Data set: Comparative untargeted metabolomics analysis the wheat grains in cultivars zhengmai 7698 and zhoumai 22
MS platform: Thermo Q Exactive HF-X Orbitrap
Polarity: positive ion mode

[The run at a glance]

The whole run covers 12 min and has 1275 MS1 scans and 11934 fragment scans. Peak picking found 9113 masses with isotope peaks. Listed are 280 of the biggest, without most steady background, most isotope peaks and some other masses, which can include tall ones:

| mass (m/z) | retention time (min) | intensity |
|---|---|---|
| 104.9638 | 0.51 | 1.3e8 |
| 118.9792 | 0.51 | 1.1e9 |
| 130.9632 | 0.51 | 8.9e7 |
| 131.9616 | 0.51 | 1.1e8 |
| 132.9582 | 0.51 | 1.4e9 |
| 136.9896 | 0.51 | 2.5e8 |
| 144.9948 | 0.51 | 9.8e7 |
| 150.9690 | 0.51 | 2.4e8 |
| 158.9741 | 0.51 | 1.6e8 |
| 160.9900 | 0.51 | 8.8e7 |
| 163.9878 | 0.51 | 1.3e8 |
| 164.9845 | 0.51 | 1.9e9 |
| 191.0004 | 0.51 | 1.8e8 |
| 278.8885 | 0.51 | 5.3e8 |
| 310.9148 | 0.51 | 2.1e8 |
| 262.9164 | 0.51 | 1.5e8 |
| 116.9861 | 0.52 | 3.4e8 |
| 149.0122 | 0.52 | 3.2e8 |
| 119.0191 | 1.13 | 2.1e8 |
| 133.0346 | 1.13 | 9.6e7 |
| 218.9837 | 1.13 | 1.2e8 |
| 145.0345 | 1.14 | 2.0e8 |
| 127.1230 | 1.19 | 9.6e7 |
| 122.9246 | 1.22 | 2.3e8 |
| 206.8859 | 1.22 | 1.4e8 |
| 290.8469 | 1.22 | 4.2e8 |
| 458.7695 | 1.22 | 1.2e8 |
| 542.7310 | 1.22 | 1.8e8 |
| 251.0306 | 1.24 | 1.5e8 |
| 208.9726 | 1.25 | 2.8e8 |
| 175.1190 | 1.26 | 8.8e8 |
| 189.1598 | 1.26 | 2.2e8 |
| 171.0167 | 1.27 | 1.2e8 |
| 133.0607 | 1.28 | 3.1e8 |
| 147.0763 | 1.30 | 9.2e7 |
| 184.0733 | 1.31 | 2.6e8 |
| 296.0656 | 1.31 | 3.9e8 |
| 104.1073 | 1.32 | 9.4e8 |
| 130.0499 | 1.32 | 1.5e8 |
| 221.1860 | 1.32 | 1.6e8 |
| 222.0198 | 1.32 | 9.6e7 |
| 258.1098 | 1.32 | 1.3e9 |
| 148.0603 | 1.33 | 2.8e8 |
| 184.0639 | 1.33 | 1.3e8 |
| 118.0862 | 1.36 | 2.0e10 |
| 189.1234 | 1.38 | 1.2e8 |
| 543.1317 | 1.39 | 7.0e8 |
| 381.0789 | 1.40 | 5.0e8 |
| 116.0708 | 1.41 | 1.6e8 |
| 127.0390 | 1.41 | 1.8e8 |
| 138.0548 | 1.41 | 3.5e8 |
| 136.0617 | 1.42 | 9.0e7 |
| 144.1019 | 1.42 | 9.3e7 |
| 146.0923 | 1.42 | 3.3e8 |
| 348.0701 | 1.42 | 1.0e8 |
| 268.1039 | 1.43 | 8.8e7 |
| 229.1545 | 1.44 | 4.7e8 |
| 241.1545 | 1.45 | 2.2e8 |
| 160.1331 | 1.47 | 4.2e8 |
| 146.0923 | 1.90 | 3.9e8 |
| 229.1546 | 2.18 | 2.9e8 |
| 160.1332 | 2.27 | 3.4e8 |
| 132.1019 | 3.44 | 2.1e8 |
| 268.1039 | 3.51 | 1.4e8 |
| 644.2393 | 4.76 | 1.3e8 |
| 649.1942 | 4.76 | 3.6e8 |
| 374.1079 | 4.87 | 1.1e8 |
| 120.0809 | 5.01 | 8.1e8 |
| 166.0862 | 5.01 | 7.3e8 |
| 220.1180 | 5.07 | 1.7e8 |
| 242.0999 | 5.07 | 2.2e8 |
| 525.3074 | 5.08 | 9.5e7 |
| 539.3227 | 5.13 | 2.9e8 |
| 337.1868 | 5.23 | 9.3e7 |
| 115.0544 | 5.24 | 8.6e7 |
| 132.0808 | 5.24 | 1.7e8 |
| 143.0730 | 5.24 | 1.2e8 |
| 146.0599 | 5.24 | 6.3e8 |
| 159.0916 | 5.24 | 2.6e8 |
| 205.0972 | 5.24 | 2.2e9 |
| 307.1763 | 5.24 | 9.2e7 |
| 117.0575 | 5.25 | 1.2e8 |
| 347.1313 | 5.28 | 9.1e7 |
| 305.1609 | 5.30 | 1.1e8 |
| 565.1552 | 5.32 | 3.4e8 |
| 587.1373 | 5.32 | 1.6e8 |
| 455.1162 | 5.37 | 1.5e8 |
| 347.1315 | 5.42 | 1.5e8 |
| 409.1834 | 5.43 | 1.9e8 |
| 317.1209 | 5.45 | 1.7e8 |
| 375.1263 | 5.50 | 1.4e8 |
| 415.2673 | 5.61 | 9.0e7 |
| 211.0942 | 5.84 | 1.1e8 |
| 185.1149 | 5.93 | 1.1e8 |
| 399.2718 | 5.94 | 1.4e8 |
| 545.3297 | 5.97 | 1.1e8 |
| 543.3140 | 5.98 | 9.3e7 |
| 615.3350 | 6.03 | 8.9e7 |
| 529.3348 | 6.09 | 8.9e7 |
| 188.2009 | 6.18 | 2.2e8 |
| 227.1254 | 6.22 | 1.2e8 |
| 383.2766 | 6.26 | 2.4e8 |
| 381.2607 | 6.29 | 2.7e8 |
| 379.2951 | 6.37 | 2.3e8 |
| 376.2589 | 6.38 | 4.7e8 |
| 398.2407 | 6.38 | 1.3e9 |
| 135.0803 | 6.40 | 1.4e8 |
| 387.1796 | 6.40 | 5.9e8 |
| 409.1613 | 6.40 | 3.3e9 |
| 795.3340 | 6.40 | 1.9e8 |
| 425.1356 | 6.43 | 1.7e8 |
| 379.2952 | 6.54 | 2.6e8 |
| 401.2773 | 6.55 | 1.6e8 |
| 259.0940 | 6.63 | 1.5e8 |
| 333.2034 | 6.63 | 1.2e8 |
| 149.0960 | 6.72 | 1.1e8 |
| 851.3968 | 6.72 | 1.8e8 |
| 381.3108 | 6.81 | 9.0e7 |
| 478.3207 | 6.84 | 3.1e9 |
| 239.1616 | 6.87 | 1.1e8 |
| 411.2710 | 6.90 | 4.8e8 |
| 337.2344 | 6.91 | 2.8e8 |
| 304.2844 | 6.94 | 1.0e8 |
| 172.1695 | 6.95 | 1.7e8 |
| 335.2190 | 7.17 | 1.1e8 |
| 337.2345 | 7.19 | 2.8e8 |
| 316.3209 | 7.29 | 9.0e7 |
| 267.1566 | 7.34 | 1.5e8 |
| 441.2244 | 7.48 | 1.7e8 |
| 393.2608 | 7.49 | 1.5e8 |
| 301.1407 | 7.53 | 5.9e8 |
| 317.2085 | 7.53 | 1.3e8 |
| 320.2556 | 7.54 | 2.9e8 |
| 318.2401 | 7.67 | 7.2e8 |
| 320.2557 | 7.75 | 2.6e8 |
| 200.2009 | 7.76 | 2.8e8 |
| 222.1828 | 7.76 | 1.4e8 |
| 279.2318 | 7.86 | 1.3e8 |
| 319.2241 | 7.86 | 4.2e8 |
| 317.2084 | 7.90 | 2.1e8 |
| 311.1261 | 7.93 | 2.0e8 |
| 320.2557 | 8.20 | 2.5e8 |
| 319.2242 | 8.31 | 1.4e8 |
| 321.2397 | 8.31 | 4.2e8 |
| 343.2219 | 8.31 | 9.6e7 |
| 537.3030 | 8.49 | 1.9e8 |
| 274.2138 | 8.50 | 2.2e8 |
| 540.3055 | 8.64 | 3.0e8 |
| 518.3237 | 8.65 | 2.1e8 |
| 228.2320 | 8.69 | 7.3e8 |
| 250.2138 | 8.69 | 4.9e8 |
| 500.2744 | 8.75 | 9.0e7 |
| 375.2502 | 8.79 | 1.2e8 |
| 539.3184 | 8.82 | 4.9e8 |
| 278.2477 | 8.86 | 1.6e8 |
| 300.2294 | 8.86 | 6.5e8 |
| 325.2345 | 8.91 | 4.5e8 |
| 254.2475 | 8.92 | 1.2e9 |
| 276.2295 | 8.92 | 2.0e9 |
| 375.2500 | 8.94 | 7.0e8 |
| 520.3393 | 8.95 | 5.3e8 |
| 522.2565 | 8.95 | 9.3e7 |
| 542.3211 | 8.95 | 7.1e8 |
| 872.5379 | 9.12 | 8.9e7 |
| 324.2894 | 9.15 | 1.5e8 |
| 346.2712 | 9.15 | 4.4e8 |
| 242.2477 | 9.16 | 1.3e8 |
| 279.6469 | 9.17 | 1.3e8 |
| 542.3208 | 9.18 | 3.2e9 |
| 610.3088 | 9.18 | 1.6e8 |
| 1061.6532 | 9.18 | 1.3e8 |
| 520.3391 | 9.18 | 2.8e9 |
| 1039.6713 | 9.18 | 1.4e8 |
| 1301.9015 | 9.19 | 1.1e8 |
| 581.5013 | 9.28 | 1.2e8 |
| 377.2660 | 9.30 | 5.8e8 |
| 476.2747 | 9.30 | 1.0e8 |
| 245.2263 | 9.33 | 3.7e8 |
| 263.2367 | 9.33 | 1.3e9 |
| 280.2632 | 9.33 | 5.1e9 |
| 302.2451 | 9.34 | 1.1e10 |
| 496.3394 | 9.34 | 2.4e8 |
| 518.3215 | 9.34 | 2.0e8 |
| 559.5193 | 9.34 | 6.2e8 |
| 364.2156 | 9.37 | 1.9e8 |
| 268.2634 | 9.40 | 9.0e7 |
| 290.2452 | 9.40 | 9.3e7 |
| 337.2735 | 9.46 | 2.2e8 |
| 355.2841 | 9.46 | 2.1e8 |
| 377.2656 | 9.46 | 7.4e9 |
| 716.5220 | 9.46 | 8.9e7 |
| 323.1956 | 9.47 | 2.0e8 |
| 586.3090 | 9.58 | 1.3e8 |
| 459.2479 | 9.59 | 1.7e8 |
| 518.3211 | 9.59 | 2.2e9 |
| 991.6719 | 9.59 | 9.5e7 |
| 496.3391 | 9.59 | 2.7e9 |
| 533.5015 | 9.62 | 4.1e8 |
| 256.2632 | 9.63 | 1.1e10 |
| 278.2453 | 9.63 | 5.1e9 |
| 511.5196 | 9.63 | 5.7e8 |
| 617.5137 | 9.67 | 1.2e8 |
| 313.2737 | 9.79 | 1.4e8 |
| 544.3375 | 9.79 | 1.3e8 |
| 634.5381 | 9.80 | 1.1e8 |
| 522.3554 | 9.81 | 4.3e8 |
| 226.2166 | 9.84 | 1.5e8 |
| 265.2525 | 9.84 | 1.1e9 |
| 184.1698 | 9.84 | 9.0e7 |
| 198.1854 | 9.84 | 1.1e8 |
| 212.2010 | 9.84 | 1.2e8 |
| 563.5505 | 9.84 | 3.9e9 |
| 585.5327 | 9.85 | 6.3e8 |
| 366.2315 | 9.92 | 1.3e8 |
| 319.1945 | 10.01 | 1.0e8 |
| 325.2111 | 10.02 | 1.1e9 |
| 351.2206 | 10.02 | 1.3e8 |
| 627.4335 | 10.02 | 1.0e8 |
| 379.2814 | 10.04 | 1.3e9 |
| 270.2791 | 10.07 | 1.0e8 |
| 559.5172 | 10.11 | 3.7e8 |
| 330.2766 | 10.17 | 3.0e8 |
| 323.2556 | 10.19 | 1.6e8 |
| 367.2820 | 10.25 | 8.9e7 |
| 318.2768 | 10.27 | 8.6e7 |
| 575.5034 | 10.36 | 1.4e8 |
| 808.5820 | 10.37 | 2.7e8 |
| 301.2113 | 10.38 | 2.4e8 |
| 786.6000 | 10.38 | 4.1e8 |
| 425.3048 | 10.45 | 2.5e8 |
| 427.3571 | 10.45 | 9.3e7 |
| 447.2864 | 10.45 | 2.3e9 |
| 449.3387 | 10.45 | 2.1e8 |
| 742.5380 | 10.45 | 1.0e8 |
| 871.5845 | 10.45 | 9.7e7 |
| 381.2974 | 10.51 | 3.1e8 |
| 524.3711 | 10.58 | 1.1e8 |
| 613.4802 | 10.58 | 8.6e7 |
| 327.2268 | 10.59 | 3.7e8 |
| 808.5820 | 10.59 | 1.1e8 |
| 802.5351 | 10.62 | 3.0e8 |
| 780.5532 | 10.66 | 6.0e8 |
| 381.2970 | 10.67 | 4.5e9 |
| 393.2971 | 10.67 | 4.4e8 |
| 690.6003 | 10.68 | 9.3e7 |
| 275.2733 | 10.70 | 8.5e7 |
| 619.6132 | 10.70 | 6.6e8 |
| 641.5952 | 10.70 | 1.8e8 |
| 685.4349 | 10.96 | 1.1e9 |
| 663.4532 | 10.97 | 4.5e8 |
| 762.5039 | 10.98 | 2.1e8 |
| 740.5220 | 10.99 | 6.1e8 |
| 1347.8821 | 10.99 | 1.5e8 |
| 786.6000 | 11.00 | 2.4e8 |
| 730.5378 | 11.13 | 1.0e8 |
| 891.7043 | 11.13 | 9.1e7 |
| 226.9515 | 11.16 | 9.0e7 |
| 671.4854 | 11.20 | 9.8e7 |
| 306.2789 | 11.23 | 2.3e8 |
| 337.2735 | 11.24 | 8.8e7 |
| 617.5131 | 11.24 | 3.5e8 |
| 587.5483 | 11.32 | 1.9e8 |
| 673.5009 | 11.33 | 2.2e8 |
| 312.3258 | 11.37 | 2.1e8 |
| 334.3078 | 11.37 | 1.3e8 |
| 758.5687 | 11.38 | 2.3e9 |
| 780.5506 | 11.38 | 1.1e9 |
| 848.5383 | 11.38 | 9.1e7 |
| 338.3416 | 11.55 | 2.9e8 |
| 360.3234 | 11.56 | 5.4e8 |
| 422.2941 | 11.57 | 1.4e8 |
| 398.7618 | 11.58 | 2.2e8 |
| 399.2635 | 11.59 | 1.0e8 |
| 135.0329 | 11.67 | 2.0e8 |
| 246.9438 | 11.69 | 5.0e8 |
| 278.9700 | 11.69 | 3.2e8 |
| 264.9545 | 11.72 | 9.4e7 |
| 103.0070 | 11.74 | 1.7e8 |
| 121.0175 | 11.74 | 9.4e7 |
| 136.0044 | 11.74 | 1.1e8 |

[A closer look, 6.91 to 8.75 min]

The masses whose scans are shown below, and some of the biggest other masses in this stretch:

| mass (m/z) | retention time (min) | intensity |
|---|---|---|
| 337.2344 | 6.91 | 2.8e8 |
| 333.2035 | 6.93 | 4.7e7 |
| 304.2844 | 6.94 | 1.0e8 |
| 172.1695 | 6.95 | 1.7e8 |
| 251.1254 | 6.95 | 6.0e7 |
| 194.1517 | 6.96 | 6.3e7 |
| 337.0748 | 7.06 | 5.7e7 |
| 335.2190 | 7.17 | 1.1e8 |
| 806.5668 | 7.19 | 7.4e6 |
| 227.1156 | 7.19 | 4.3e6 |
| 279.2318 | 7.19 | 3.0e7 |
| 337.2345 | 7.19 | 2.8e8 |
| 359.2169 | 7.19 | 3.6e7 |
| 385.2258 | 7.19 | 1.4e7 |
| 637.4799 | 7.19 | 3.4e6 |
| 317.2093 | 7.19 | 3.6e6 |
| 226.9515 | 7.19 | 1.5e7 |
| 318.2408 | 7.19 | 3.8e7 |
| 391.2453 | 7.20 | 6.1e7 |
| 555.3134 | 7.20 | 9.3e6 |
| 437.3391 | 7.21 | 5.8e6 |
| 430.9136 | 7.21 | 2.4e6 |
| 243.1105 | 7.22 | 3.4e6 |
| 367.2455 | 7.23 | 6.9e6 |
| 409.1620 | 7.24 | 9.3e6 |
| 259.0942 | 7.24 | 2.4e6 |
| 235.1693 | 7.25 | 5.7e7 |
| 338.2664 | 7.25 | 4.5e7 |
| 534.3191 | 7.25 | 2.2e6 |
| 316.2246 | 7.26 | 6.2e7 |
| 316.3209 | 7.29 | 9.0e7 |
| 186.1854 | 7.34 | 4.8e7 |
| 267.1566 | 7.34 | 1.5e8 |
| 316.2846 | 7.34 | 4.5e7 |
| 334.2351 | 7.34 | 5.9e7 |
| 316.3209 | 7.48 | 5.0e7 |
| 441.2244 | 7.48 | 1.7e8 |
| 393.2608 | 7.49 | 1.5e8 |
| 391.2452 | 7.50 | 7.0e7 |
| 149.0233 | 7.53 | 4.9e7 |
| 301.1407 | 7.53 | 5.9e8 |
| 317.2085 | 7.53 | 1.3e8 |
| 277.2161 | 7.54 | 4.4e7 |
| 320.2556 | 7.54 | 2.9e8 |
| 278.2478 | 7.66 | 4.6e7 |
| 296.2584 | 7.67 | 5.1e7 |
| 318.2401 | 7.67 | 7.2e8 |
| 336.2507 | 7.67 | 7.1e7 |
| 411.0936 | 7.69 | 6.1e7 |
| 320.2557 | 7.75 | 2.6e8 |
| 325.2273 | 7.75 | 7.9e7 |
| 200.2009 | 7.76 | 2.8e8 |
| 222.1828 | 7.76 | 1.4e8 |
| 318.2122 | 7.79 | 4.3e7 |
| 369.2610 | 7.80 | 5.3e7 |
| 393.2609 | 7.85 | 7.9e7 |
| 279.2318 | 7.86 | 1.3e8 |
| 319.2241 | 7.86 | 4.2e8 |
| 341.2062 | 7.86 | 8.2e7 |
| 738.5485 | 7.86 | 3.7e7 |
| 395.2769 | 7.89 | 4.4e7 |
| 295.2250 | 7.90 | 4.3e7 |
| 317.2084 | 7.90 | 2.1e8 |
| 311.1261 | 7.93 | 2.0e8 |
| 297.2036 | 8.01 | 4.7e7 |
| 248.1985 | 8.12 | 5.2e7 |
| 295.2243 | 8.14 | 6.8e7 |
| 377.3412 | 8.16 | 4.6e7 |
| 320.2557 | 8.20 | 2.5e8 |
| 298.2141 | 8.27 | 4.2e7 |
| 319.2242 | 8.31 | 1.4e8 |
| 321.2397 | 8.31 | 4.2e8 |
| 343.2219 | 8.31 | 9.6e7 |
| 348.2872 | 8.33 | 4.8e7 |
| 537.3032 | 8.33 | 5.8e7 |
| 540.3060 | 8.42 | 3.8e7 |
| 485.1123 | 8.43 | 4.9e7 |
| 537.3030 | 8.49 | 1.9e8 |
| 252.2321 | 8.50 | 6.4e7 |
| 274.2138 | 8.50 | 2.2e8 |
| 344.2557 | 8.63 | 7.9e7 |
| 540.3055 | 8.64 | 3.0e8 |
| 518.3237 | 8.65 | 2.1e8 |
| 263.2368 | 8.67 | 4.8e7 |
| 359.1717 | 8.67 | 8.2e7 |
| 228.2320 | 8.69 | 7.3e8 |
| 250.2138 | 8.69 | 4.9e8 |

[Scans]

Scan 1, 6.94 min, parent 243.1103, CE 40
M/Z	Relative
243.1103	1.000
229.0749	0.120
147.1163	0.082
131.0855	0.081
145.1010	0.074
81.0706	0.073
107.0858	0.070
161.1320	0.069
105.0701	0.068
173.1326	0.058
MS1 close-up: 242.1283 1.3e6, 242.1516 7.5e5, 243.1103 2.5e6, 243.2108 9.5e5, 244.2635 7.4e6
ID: By mass alone: 145.1010 C11H13+, 131.0855 C10H11+, 107.0858 C8H11+, 105.0701 C8H9+, 81.0706 C6H9+. The spectrum may be mixed.

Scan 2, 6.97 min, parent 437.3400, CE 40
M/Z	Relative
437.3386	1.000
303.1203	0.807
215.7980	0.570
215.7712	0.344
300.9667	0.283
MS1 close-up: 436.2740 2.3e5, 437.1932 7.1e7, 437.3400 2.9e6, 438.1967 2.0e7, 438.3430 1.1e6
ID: Tentative composition C28H46NaO2+. This ion alone may not settle the call. The spectrum may be mixed.

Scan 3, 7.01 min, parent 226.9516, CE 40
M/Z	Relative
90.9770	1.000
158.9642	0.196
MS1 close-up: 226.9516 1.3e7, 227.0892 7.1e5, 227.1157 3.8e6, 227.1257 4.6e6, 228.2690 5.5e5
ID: Likely salt cluster ion. This scan alone may not settle the call.

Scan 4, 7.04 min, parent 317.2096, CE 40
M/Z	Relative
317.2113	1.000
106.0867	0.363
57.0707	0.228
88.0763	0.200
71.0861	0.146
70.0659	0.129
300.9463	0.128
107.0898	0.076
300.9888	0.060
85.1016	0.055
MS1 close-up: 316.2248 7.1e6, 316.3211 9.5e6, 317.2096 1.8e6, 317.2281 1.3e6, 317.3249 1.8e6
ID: By mass alone: 106.0867 C4H12NO2+, 88.0763 C4H10NO+, 85.1016 C6H13+, 71.0861 C5H11+, 70.0659 C4H8N+. The spectrum may be mixed.

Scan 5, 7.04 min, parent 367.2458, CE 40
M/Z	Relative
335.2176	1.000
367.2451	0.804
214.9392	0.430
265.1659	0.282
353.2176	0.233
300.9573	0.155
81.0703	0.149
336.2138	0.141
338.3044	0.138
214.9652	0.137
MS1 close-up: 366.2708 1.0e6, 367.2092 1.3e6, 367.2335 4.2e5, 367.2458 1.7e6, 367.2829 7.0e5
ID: Tentative composition C19H36NaO5+. This ion alone may not settle the call. The spectrum may be mixed.

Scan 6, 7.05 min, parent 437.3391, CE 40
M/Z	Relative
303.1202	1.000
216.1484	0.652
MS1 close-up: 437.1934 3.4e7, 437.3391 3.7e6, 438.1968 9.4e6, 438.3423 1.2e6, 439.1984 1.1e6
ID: Composition C28H46NaO2+; not identified further. This ion alone may not settle the call. The spectrum may be mixed.

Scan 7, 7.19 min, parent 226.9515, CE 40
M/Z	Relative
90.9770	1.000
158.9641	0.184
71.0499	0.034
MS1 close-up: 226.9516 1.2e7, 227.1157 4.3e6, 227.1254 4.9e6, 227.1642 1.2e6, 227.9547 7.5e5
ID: Likely salt cluster ion. The spectrum may be mixed.

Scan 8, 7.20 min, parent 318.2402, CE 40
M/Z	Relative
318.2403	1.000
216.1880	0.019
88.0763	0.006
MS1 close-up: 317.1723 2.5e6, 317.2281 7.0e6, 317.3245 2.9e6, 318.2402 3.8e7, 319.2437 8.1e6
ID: Tentative composition C18H33NNaO2+. This ion alone may not settle the call.
Peak assignments:
  m/z 88.0763 C4H10NO+
  m/z 216.1880 C16H24+•
  m/z 318.2403 C18H33NNaO2+ (precursor)

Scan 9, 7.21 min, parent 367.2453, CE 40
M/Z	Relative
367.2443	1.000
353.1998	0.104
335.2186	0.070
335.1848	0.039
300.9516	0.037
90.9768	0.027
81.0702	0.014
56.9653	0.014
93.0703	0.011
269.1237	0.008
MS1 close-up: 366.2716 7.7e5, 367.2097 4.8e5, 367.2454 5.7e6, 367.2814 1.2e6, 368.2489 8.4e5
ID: By mass alone: 93.0703 C7H9+, 81.0702 C6H9+.

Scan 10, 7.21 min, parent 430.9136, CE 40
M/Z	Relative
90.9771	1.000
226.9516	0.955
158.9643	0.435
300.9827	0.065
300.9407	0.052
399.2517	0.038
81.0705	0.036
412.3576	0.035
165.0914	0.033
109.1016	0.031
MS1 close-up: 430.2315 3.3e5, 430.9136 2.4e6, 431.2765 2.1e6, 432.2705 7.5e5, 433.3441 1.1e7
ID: Likely salt cluster ion. The spectrum may be mixed.

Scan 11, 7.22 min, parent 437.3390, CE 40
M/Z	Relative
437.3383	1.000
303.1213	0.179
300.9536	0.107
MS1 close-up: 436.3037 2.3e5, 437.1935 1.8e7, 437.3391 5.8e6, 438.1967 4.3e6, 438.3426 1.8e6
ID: Composition C28H46NaO2+; not identified further. This ion alone may not settle the call. The spectrum may be mixed.

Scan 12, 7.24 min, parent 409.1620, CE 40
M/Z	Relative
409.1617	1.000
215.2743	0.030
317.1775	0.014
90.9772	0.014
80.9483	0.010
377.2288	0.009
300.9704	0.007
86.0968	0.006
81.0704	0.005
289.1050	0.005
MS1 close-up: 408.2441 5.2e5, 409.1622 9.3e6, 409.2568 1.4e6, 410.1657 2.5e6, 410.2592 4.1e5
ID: By mass alone: 86.0968 C5H12N+, 81.0704 C6H9+.

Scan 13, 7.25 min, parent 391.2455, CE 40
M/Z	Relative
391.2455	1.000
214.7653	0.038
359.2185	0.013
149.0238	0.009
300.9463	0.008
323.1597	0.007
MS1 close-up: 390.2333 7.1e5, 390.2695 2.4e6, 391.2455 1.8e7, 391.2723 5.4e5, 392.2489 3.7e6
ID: Tentative composition C21H36NaO5+.

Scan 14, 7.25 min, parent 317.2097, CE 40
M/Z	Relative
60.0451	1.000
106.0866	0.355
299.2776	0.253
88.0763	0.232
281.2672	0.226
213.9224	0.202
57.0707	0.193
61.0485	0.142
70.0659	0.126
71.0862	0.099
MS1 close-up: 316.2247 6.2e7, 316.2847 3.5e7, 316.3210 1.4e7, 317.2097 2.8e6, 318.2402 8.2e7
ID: By mass alone: 106.0866 C4H12NO2+, 88.0763 C4H10NO+, 71.0862 C5H11+, 70.0659 C4H8N+, 60.0451 C2H6NO+. The spectrum may be mixed.

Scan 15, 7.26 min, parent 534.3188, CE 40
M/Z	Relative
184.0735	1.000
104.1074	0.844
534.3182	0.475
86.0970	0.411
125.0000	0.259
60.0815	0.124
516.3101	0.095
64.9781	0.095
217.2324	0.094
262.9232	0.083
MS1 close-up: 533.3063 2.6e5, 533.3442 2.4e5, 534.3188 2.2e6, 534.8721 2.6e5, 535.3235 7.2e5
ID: Likely the lipid PC 18:2 (C26H48NO8P, [M+H]+).
Peak assignments:
  m/z 60.0815 C3H10N+
  m/z 86.0970 C5H12N+
  m/z 104.1074 C5H14NO+
  m/z 125.0000 C2H6O4P+
  m/z 184.0735 C5H15NO4P+
  m/z 516.3101 C26H47NO7P+
  m/z 534.3182 C26H49NO8P+ (precursor)

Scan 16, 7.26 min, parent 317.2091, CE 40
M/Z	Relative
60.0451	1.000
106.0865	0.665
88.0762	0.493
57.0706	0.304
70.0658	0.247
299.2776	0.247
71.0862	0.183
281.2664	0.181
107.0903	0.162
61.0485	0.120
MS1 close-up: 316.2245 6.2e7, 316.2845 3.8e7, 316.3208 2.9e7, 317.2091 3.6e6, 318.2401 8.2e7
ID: By mass alone: 106.0865 C4H12NO2+, 88.0762 C4H10NO+, 71.0862 C5H11+, 70.0658 C4H8N+, 60.0451 C2H6NO+, 57.0706 C4H9+. The spectrum may be mixed.

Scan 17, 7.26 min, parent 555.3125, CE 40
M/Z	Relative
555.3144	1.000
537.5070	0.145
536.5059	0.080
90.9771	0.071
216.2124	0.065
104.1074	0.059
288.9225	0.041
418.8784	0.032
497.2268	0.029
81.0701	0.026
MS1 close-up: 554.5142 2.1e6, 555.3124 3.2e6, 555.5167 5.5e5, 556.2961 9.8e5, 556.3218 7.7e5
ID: By mass alone: 104.1074 C5H14NO+, 81.0701 C6H9+.

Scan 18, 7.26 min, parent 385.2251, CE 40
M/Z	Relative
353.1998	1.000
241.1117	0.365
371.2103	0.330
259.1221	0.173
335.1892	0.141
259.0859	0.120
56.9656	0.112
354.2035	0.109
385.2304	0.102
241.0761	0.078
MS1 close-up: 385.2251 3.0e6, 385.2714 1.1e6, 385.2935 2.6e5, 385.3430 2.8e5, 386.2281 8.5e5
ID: Losses from the precursor: CH4O to 353.1998. Tentative formulas, best first: C19H34N2O4P+ 0.10.

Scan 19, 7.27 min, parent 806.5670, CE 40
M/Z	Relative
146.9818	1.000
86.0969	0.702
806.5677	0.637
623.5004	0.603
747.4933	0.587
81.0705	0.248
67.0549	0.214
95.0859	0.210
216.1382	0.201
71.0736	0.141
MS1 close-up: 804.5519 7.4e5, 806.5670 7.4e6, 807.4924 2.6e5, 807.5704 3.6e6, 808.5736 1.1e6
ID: Likely formula C44H82NO8P ([M+Na]+, ion C44H82NNaO8P+). Class: Glycerophospholipids.
Peak assignments:
  m/z 67.0549 C5H7+
  m/z 81.0705 C6H9+
  m/z 86.0969 C5H12N+
  m/z 95.0859 C7H11+
  m/z 146.9818 C2H5NaO4P+
  m/z 216.1382 C14H18NO+
  m/z 747.4933 C41H73NaO8P+
  m/z 806.5677 C44H82NNaO8P+ (precursor)

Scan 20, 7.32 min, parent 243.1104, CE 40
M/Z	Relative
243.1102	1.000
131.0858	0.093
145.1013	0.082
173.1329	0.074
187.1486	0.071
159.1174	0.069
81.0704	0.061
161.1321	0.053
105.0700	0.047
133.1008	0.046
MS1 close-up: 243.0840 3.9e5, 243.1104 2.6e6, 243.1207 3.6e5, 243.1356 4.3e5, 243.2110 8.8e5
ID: Tentatively O=c1cccc2n1CC1CC2CN(CO)C1 (C12H16N2O2, [M+Na]+). This ion alone may not settle the call.
Peak assignments:
  m/z 81.0704 C6H9+
  m/z 105.0700 C8H9+
  m/z 131.0858 C10H11+
  m/z 133.1008 C10H13+
  m/z 145.1013 C11H13+
  m/z 159.1174 C12H15+
  m/z 243.1102 C12H16N2NaO2+ (precursor)

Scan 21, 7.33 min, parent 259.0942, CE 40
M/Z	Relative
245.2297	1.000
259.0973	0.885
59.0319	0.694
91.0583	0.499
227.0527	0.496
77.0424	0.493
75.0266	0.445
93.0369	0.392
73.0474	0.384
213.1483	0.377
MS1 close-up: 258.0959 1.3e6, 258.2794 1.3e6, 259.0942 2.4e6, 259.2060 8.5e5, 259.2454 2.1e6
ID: Unknown. The spectrum may be mixed.

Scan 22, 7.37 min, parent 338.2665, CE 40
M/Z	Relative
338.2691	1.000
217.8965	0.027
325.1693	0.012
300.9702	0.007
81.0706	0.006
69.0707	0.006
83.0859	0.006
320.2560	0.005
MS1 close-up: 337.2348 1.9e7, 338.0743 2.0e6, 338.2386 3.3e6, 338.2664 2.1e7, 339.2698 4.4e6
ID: Composition C18H37NNaO3+; not identified further. This ion alone may not settle the call.

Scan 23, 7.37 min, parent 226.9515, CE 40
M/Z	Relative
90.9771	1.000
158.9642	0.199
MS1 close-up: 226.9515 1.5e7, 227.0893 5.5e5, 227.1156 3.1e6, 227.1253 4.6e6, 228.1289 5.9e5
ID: Likely salt cluster ion. This scan alone may not settle the call.

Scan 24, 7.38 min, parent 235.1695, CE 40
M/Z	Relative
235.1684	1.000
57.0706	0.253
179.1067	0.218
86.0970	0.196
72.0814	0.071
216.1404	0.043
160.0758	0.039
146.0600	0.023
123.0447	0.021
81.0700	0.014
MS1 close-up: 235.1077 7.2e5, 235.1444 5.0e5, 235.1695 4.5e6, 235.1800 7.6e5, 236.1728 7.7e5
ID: Losses from the precursor: C4H8 to 179.1067. By mass alone: 123.0447 C7H7O2+, 86.0970 C5H12N+, 81.0700 C6H9+, 72.0814 C4H10N+, 57.0706 C4H9+.

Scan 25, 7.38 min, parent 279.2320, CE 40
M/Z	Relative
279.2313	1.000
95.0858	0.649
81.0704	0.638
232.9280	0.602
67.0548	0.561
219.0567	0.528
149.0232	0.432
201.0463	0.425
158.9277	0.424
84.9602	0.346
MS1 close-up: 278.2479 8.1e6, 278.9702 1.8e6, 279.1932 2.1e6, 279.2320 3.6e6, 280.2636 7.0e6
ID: Composition C18H31O2+; not identified further. May be an in-source fragment. The spectrum may be mixed.

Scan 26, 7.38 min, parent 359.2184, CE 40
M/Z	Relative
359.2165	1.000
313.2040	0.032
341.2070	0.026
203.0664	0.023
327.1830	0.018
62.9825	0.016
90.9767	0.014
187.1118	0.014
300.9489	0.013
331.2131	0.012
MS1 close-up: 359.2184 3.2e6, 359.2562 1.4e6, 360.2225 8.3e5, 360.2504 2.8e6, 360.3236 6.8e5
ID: No confident match or formula.

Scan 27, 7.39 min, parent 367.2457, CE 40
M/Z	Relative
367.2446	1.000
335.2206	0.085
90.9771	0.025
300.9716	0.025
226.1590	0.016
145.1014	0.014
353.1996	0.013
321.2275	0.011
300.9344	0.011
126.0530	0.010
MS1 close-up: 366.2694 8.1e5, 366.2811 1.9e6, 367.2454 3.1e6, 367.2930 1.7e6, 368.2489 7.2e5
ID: Tentative composition C19H36NaO5+. This ion alone may not settle the call.

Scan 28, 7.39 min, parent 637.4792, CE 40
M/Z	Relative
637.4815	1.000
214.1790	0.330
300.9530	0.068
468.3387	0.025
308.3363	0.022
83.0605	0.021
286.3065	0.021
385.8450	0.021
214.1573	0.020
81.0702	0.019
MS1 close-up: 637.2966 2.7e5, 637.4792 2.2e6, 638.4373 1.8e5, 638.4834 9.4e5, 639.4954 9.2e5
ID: By mass alone: 83.0605 C4H7N2+, 81.0702 C6H9+.

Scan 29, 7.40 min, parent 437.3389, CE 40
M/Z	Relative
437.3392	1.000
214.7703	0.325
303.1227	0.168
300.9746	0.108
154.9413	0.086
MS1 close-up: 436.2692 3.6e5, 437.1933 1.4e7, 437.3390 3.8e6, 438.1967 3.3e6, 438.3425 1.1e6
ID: Composition C28H46NaO2+; not identified further. This ion alone may not settle the call. The spectrum may be mixed.

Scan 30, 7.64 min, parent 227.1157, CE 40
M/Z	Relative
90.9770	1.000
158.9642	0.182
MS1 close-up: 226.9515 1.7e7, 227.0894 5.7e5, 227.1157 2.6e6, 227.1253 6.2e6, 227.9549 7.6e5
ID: Tentative composition C12H16N2NaO+. This ion alone may not settle the call. Much of the strong signal is not assigned to this ion. The spectrum may be mixed.

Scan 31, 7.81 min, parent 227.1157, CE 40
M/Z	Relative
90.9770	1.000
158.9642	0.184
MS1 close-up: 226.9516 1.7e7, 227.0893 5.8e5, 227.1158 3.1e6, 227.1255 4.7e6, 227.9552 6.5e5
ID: Composition C12H16N2NaO+; not identified further. This ion alone may not settle the call. Much of the strong signal is not assigned to this ion. The spectrum may be mixed.

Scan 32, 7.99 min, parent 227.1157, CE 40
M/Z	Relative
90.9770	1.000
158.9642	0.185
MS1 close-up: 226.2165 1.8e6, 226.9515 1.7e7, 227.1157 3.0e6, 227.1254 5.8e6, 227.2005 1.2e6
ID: Composition C12H16N2NaO+; not identified further. This ion alone may not settle the call. Much of the strong signal is not assigned to this ion. The spectrum may be mixed.

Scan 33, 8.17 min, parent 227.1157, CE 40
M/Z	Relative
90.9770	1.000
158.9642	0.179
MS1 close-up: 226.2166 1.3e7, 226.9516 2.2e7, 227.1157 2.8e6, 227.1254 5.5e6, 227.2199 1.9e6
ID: Composition C12H16N2NaO+; not identified further. This ion alone may not settle the call. Much of the strong signal is not assigned to this ion. The spectrum may be mixed.

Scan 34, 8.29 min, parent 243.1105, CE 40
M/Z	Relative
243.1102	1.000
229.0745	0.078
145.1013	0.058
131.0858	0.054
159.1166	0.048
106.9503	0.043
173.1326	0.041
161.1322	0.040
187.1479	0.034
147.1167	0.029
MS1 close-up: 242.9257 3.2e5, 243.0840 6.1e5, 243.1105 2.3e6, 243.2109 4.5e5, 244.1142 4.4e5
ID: Composition C12H16N2NaO2+; not identified further. This ion alone may not settle the call.
Peak assignments:
  m/z 131.0858 C10H11+
  m/z 145.1013 C11H13+
  m/z 147.1167 C11H15+
  m/z 159.1166 C12H15+
  m/z 243.1102 C12H16N2NaO2+ (precursor)

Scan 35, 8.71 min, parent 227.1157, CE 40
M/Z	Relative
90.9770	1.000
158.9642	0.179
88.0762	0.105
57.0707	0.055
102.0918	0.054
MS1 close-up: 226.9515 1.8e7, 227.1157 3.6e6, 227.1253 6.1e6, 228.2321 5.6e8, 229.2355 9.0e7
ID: By mass alone: 102.0918 C5H12NO+, 88.0762 C4H10NO+, 57.0707 C4H9+. The spectrum may be mixed.

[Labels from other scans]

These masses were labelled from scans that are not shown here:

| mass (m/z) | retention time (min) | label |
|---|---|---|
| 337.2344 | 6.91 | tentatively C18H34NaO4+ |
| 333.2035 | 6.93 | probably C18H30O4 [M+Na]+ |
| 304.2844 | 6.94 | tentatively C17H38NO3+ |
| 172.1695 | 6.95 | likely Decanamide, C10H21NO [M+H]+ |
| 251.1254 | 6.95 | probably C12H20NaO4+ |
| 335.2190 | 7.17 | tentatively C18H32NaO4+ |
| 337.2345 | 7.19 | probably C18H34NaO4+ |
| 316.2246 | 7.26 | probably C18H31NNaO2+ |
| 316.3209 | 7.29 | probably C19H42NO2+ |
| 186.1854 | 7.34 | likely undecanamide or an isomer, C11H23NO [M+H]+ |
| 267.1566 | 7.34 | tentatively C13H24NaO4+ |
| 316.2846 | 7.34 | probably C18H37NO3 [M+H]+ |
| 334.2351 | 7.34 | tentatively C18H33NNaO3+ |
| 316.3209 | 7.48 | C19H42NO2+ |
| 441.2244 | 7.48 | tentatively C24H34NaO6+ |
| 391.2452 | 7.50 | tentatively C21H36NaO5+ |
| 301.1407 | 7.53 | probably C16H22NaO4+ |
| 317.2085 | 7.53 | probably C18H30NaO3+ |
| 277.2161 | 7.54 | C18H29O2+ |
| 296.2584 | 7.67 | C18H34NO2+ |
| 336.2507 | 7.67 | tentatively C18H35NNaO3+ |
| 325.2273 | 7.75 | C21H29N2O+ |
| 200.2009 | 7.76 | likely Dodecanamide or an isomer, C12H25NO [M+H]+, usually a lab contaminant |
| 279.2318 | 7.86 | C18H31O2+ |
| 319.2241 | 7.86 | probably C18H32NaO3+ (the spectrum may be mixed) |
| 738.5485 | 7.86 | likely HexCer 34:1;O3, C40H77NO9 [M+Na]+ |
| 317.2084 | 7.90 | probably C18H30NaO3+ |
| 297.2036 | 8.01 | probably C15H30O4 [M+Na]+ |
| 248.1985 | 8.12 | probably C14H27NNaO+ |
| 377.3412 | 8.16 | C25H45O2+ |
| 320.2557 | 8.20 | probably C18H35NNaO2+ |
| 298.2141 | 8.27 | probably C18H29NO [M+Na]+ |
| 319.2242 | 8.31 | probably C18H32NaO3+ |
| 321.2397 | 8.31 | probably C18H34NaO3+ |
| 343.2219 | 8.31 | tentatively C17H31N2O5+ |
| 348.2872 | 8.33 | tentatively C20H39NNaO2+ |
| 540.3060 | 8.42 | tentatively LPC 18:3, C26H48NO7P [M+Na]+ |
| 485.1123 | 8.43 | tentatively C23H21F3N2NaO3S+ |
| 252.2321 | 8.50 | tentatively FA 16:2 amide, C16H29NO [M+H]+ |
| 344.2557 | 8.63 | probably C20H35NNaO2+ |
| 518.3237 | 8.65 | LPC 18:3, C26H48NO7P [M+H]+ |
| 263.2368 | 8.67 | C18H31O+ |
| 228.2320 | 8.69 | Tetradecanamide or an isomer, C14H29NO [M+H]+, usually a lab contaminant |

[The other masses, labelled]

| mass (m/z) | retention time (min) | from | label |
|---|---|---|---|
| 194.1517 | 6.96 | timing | probably [M+Na]+ of the molecule that gives 172.1695 (likely Decanamide) |
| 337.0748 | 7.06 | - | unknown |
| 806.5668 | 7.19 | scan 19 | probably C44H82NO8P [M+Na]+ |
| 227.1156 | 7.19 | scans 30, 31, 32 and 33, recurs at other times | tentatively C12H16N2NaO+ (the spectrum may be mixed) (perhaps background, or a peak's tail) |
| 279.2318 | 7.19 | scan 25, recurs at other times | probably C18H31O2+ (the spectrum may be mixed) (perhaps background, or a peak's tail) |
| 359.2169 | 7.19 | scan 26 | unknown |
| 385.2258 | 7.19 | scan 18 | unknown |
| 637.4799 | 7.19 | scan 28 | unknown |
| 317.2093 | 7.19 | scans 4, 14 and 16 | unknown |
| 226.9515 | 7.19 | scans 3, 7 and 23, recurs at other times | probably a salt cluster ion (perhaps background, or a peak's tail) |
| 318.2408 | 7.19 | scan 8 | tentatively C18H33NNaO2+ |
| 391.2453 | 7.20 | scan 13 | tentatively C21H36NaO5+ |
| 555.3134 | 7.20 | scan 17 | unknown |
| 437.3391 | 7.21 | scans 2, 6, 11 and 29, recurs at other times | tentatively C28H46NaO2+ (the spectrum may be mixed) (perhaps background, or a peak's tail) |
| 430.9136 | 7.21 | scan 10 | probably a salt cluster ion |
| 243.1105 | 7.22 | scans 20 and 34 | tentatively O=c1cccc2n1CC1CC2CN(CO)C1, C12H16N2O2 [M+Na]+ |
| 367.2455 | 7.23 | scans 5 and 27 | tentatively C19H36NaO5+ (the spectrum may be mixed) |
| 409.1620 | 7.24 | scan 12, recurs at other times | unknown (perhaps background, or a peak's tail) |
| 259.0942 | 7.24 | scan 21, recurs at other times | unknown (perhaps background, or a peak's tail) |
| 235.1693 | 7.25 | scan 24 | unknown |
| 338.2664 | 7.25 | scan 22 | probably C18H37NNaO3+ |
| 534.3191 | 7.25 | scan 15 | likely PC 18:2, C26H48NO8P [M+H]+ |
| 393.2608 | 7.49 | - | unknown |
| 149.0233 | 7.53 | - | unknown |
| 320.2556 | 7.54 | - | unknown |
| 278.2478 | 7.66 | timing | probably [M+H-H2O]+ of the molecule that gives 296.2584 (C18H33NO2) |
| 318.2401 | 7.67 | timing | probably [M+Na]+ of the molecule that gives 296.2584 (C18H33NO2) |
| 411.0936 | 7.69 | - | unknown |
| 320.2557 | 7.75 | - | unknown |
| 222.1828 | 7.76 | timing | probably [M+Na]+ of the molecule that gives 200.2009 (likely Dodecanamide or an isomer), usually a lab contaminant |
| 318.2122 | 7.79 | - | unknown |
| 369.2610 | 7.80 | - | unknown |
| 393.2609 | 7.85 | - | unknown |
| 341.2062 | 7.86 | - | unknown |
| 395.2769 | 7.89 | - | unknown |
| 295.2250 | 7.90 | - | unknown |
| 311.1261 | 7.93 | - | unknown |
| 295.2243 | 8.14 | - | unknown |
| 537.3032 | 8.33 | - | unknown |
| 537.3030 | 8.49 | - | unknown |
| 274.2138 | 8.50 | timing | probably [M+Na]+ of the molecule that gives 252.2321 (tentatively FA 16:2 amide) |
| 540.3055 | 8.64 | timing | probably [M+Na]+ of the molecule that gives 518.3237 (LPC 18:3) |
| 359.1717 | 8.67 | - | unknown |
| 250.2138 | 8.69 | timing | probably [M+Na]+ of the molecule that gives 228.2320 (Tetradecanamide or an isomer), usually a lab contaminant |

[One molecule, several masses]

- At 6.95 min, 2 masses probably come from one molecule, likely Decanamide (C10H21NO): 172.1695 [M+H]+ and 194.1517 [M+Na]+.
- At 7.67 min, 3 masses probably come from one molecule, C18H33NO2: 296.2584 [M+H]+, 318.2401 [M+Na]+ and 278.2478 [M+H-H2O]+.
- At 7.76 min, 2 masses probably come from one molecule, likely Dodecanamide or an isomer (C12H25NO), usually a lab contaminant: 200.2009 [M+H]+ and 222.1828 [M+Na]+.
- At 8.50 min, 2 masses probably come from one molecule, tentatively FA 16:2 amide (C16H29NO): 252.2321 [M+H]+ and 274.2138 [M+Na]+.
- At 8.65 min, 2 masses probably come from one molecule, LPC 18:3 (C26H48NO7P): 518.3237 [M+H]+ and 540.3055 [M+Na]+.
- At 8.69 min, 2 masses probably come from one molecule, Tetradecanamide or an isomer (C14H29NO), usually a lab contaminant: 228.2320 [M+H]+ and 250.2138 [M+Na]+.